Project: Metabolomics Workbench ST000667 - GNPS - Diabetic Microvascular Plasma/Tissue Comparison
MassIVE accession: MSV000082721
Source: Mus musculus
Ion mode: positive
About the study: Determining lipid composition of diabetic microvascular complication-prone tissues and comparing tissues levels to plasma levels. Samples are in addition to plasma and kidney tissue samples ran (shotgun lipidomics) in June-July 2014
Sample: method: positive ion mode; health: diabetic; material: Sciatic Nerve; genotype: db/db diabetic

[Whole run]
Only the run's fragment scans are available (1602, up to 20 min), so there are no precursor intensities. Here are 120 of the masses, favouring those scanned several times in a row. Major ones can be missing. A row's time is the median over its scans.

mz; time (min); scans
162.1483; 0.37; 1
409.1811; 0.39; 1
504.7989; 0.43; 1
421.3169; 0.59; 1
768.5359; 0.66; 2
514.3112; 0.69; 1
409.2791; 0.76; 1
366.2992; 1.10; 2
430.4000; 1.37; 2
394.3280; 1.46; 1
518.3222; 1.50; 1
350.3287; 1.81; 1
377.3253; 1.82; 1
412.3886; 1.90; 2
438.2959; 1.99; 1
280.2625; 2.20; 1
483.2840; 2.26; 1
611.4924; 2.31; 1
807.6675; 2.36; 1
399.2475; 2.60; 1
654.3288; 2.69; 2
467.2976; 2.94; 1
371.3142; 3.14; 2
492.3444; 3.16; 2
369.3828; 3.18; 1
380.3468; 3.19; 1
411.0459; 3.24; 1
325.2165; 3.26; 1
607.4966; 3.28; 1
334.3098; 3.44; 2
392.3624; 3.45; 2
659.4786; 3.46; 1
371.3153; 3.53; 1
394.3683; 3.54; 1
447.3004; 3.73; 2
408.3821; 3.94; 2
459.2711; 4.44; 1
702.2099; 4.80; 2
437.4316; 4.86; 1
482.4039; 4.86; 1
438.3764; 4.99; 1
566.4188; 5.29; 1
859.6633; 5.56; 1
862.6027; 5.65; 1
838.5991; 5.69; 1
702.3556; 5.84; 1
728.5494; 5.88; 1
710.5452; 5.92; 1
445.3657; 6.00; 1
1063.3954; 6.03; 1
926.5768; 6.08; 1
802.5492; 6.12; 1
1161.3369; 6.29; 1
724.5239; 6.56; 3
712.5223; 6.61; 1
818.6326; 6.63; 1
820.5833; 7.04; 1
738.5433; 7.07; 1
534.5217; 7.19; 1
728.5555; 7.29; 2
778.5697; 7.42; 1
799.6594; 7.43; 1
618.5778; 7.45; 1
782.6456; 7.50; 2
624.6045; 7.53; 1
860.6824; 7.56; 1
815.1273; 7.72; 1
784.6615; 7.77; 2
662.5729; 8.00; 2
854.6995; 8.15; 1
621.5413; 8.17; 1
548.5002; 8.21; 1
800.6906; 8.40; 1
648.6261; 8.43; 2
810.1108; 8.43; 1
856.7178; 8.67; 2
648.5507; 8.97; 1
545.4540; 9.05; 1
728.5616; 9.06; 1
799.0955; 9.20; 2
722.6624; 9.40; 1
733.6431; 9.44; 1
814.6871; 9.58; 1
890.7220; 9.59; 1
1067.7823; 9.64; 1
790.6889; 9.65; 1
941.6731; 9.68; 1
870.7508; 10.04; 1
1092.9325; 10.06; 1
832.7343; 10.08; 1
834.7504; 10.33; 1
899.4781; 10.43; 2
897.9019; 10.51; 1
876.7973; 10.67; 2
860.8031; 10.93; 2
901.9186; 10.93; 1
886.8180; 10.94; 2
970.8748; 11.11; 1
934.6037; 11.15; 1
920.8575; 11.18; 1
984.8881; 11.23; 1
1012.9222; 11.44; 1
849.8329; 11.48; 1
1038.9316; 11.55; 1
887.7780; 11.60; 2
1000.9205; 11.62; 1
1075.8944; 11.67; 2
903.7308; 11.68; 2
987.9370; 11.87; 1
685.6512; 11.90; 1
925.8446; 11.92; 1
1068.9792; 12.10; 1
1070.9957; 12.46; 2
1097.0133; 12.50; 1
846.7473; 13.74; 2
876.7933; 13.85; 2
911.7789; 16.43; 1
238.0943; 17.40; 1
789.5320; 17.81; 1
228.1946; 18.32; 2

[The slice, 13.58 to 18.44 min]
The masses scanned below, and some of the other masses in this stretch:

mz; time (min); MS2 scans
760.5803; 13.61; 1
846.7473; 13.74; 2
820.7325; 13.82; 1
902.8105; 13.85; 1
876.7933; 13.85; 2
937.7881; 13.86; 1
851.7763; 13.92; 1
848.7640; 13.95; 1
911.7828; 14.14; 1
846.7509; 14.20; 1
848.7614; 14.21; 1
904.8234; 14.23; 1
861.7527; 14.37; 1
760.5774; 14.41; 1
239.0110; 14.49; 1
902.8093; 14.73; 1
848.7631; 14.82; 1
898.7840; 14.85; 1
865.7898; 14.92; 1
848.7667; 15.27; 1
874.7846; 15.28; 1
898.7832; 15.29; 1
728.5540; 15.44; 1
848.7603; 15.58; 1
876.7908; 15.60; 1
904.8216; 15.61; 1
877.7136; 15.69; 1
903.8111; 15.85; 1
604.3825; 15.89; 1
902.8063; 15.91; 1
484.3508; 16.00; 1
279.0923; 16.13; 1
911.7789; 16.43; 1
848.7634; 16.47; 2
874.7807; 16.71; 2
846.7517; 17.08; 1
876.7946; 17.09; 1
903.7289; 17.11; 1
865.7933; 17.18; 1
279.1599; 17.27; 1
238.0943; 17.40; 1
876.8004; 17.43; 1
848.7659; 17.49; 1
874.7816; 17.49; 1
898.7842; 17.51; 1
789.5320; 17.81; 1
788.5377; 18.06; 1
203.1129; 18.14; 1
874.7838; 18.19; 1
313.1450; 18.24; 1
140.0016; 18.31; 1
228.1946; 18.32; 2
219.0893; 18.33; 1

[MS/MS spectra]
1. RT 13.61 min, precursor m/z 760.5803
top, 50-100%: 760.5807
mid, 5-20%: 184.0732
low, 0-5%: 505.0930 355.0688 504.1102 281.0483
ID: Fragments are those of a phosphatidylcholine. Mass fits PC 34:1, C42H82NO8P, as [M+H]+.
Assigned peaks: 184.0732 = C5H15NO4P+; 760.5807 = C42H83NO8P+ precursor

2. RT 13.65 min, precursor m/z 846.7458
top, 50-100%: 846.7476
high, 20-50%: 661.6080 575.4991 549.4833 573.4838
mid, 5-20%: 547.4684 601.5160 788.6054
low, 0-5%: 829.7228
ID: [M+NH4]+ of TG 50:3, C53H96O6 (rule-based lipid annotation). Only the total of carbons and double bonds is known.
Assigned peaks: 601.5160 = C39H69O4+; 846.7476 = C53H100NO6+ precursor

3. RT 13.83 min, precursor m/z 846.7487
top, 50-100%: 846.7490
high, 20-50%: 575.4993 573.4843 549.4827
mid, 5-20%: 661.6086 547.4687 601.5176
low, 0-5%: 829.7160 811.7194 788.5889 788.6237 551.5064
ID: Lipid: TG 50:3 (C53H96O6, [M+NH4]+).
Assigned peaks: 551.5064 = C35H67O4+; 601.5176 = C39H69O4+; 811.7194 = C53H95O5+ (loss of H2O + NH3); 846.7490 = C53H100NO6+ precursor

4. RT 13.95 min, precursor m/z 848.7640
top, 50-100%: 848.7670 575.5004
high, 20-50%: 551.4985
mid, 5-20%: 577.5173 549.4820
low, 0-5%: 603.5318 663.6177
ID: Ion C53H102NO6+, likely [M+NH4]+ of C53H98O6; structure open. Confidence 1.00. Class: Glycerolipids.
Assigned peaks: 575.5004 = C37H67O4+; 577.5173 = C37H69O4+; 603.5318 = C39H71O4+; 848.7670 = C53H102NO6+ precursor

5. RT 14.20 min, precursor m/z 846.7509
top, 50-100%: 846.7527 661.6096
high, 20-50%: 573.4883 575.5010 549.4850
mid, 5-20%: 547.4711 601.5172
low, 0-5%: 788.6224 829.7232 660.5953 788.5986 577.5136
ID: [M+NH4]+ of TG 50:3, C53H96O6 (rule-based lipid annotation).
Assigned peaks: 547.4711 = C35H63O4+; 549.4850 = C35H65O4+; 573.4883 = C37H65O4+; 575.5010 = C37H67O4+; 601.5172 = C39H69O4+; 660.5953 = C42H78NO4+; 661.6096 = C43H81O4+; 829.7232 = C53H97O6+ (loss of NH3); 846.7527 = C53H100NO6+ precursor

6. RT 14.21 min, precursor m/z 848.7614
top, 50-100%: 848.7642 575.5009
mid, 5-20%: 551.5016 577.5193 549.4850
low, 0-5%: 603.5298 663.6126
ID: triacylglycerol; TG 50:2; C53H98O6; [M+NH4]+.
Assigned peaks: 549.4850 = C35H65O4+; 551.5016 = C35H67O4+; 575.5009 = C37H67O4+; 577.5193 = C37H69O4+; 848.7642 = C53H102NO6+ precursor

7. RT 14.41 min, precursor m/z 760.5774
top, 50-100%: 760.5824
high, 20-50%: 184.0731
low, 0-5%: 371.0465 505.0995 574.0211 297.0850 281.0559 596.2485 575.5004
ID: PC 34:1, C42H82NO8P, [M+H]+; phosphatidylcholine by its class-specific fragments.
Assigned peaks: 184.0731 = C5H15NO4P+; 281.0559 = C13H14O5P+; 575.5004 = C37H67O4+; 760.5824 = C42H83NO8P+ precursor

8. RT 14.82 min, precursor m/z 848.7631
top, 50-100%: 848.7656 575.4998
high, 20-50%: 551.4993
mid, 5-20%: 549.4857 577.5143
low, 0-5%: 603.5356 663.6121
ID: Level 3: TG 50:2 | C53H98O6 | [M+NH4]+.
Assigned peaks: 549.4857 = C35H65O4+; 603.5356 = C39H71O4+; 848.7656 = C53H102NO6+ precursor

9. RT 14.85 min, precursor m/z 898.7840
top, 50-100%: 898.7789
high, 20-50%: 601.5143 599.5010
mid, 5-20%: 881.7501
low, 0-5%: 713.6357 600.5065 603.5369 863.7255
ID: Formula only (level 4): ion C57H104NO6+; adduct uncertain.
Assigned peaks: 599.5010 = C39H67O4+; 603.5369 = C39H71O4+; 898.7789 = C57H104NO6+ precursor

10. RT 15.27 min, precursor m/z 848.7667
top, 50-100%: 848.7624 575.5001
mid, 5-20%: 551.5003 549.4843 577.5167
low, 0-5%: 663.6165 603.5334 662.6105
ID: Lipid: TG 50:2 (C53H98O6, [M+NH4]+).
Assigned peaks: 551.5003 = C35H67O4+; 575.5001 = C37H67O4+; 577.5167 = C37H69O4+; 603.5334 = C39H71O4+; 662.6105 = C42H80NO4+; 848.7624 = C53H102NO6+ precursor

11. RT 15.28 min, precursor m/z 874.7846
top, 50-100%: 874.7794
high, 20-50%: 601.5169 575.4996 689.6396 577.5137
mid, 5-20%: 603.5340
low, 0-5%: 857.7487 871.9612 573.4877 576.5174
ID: Lipid: TG 52:3 (C55H100O6, [M+NH4]+).
Assigned peaks: 573.4877 = C37H65O4+; 576.5174 = C33H70NO6+; 601.5169 = C39H69O4+; 603.5340 = C39H71O4+; 874.7794 = C55H104NO6+ precursor

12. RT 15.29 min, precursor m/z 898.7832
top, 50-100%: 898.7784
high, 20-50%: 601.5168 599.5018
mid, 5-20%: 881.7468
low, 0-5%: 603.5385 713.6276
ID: Formula only (level 4): ion C57H104NO6+; adduct uncertain.
Assigned peaks: 599.5018 = C39H67O4+; 601.5168 = C39H69O4+; 603.5385 = C39H71O4+; 898.7784 = C57H104NO6+ precursor

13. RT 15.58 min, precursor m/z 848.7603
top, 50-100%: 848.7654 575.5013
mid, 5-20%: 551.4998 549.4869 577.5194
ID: Ion C53H102NO6+, likely [M+NH4]+ of C53H98O6; structure open. Confidence 0.99. Class: Glycerolipids.
Assigned peaks: 549.4869 = C35H65O4+; 575.5013 = C37H67O4+; 577.5194 = C37H69O4+; 848.7654 = C53H102NO6+ precursor

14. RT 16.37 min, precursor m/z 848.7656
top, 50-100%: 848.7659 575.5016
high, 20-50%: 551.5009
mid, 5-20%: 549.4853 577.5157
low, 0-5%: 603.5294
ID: triacylglycerol; TG 50:2; C53H98O6; [M+NH4]+.
Assigned peaks: 549.4853 = C35H65O4+; 551.5009 = C35H67O4+; 575.5016 = C37H67O4+; 848.7659 = C53H102NO6+ precursor

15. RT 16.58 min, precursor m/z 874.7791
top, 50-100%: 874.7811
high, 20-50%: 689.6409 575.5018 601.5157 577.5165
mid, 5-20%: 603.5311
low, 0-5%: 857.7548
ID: triacylglycerol; TG 52:3; C55H100O6; [M+NH4]+.
Assigned peaks: 575.5018 = C37H67O4+; 577.5165 = C37H69O4+; 601.5157 = C39H69O4+; 689.6409 = C45H85O4+; 857.7548 = C55H101O6+ (loss of NH3); 874.7811 = C55H104NO6+ precursor

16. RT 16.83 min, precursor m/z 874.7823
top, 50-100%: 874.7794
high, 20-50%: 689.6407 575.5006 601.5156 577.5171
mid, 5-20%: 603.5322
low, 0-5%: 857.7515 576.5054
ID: Level 3: TG 52:3 | C55H100O6 | [M+NH4]+. Only the total of carbons and double bonds is known.
Assigned peaks: 575.5006 = C37H67O4+; 577.5171 = C37H69O4+; 601.5156 = C39H69O4+; 603.5322 = C39H71O4+; 689.6407 = C45H85O4+; 874.7794 = C55H104NO6+ precursor

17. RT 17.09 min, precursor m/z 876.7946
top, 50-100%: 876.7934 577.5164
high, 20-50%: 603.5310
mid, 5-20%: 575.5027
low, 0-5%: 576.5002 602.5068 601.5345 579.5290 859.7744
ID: Lipid: TG 52:2 (C55H102O6, [M+NH4]+). Sum composition; the individual chains are not resolved.
Assigned peaks: 575.5027 = C37H67O4+; 576.5002 = C36H66NO4+; 577.5164 = C37H69O4+; 859.7744 = C55H103O6+ (loss of NH3); 876.7934 = C55H106NO6+ precursor

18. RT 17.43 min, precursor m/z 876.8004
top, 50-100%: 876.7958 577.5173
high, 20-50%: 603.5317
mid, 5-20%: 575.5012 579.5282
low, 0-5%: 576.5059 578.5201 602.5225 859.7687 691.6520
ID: [M+NH4]+ of TG 52:2, C55H102O6 (rule-based lipid annotation). Sum composition; the individual chains are not resolved.
Assigned peaks: 575.5012 = C37H67O4+; 577.5173 = C37H69O4+; 603.5317 = C39H71O4+; 876.7958 = C55H106NO6+ precursor

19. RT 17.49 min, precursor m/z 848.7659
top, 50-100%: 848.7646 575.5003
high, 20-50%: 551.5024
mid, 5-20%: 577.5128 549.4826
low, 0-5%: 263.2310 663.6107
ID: Level 3: TG 50:2 | C53H98O6 | [M+NH4]+. Only the total of carbons and double bonds is known.
Assigned peaks: 551.5024 = C35H67O4+; 575.5003 = C37H67O4+; 848.7646 = C53H102NO6+ precursor

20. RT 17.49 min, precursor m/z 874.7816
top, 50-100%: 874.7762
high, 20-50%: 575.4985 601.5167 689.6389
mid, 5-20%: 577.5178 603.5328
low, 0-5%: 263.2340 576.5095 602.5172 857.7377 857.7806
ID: Level 3: TG 52:3 | C55H100O6 | [M+NH4]+. Sum composition; the individual chains are not resolved.
Assigned peaks: 577.5178 = C37H69O4+; 601.5167 = C39H69O4+; 603.5328 = C39H71O4+

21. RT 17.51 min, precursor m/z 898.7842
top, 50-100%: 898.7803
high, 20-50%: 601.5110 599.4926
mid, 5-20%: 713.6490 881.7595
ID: Ion formula C57H104NO6+; adduct and structure open. Confidence 0.97. Class: Glycerolipids.
Assigned peaks: 599.4926 = C38H65NO4+•; 601.5110 = C38H67NO4+•; 713.6490 = C47H85O4+; 881.7595 = C57H101O6+ (loss of NH3); 898.7803 = C57H104NO6+ precursor

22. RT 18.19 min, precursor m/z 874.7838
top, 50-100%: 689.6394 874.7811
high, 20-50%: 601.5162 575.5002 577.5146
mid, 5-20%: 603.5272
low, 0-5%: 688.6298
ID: Level 3: TG 52:3 | C55H100O6 | [M+NH4]+. Only the total of carbons and double bonds is known.
Assigned peaks: 575.5002 = C37H67O4+; 601.5162 = C39H69O4+; 874.7811 = C55H104NO6+ precursor

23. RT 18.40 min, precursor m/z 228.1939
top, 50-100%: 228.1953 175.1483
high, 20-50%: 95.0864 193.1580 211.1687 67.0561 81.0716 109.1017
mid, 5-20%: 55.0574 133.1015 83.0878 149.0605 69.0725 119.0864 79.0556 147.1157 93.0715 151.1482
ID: Ion formula C13H26NO2+; adduct and structure open. Confidence 1.00. Class: Fatty Acyls.
Assigned peaks: 95.0864 = C7H11+; 109.1017 = C8H13+; 119.0864 = C9H11+; 133.1015 = C10H13+; 151.1482 = C11H19+ (loss of C2H7NO2); 175.1483 = C13H19+ (loss of 2 H2O + NH3); 193.1580 = C13H21O+ (loss of H2O + NH3); 211.1687 = C13H23O2+ (loss of NH3); 228.1953 = C13H26NO2+ precursor

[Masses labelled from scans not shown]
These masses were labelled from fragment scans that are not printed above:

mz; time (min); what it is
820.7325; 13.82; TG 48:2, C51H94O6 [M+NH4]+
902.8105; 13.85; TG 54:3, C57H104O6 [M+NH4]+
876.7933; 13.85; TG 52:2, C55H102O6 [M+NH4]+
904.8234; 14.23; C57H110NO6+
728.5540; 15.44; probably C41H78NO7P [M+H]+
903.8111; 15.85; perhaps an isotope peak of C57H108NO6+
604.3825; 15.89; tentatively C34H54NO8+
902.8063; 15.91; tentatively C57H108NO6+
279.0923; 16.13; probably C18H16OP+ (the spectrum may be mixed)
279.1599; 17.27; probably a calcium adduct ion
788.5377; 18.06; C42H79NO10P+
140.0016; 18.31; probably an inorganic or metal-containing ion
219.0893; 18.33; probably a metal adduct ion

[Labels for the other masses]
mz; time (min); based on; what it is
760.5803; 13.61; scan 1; PC 34:1, C42H82NO8P [M+H]+
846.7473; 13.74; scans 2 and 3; TG 50:3, C53H96O6 [M+NH4]+
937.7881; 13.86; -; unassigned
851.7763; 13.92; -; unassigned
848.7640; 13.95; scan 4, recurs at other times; probably C53H98O6 [M+NH4]+ (perhaps background, or a peak's tail)
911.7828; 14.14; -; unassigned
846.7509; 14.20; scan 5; TG 50:3, C53H96O6 [M+NH4]+
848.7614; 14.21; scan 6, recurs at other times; TG 50:2, C53H98O6 [M+NH4]+ (perhaps background, or a peak's tail)
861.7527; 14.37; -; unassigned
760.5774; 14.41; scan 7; PC 34:1, C42H82NO8P [M+H]+
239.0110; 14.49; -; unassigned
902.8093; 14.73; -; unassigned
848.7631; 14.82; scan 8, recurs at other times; TG 50:2, C53H98O6 [M+NH4]+ (perhaps background, or a peak's tail)
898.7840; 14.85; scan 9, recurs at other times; C57H104NO6+ (perhaps background, or a peak's tail)
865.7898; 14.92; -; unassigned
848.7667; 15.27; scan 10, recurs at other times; TG 50:2, C53H98O6 [M+NH4]+ (perhaps background, or a peak's tail)
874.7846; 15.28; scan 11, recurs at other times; TG 52:3, C55H100O6 [M+NH4]+ (perhaps background, or a peak's tail)
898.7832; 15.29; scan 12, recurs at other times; C57H104NO6+ (perhaps background, or a peak's tail)
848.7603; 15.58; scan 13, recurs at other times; probably C53H98O6 [M+NH4]+ (perhaps background, or a peak's tail)
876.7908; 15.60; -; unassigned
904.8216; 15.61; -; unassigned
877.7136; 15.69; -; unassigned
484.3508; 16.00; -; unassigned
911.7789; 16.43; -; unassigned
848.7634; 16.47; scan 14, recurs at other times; TG 50:2, C53H98O6 [M+NH4]+ (perhaps background, or a peak's tail)
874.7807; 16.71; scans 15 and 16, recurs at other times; TG 52:3, C55H100O6 [M+NH4]+ (perhaps background, or a peak's tail)
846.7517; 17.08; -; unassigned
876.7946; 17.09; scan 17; TG 52:2, C55H102O6 [M+NH4]+
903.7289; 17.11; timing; probably [M+2Na-H]+ of the molecule that gives 876.7946 (TG 52:2)
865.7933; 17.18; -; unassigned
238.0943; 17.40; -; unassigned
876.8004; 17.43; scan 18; TG 52:2, C55H102O6 [M+NH4]+
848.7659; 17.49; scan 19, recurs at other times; TG 50:2, C53H98O6 [M+NH4]+ (perhaps background, or a peak's tail)
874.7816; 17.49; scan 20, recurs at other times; TG 52:3, C55H100O6 [M+NH4]+ (perhaps background, or a peak's tail)
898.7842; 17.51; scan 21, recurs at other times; C57H104NO6+ (perhaps background, or a peak's tail)
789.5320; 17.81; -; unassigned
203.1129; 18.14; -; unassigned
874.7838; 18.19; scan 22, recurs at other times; TG 52:3, C55H100O6 [M+NH4]+ (perhaps background, or a peak's tail)
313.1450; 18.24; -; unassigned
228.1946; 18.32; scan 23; C13H26NO2+

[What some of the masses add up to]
- At 17.09 min, 2 masses probably come from one molecule, TG 52:2 (C55H102O6): 876.7946 [M+NH4]+ and 903.7289 [M+2Na-H]+.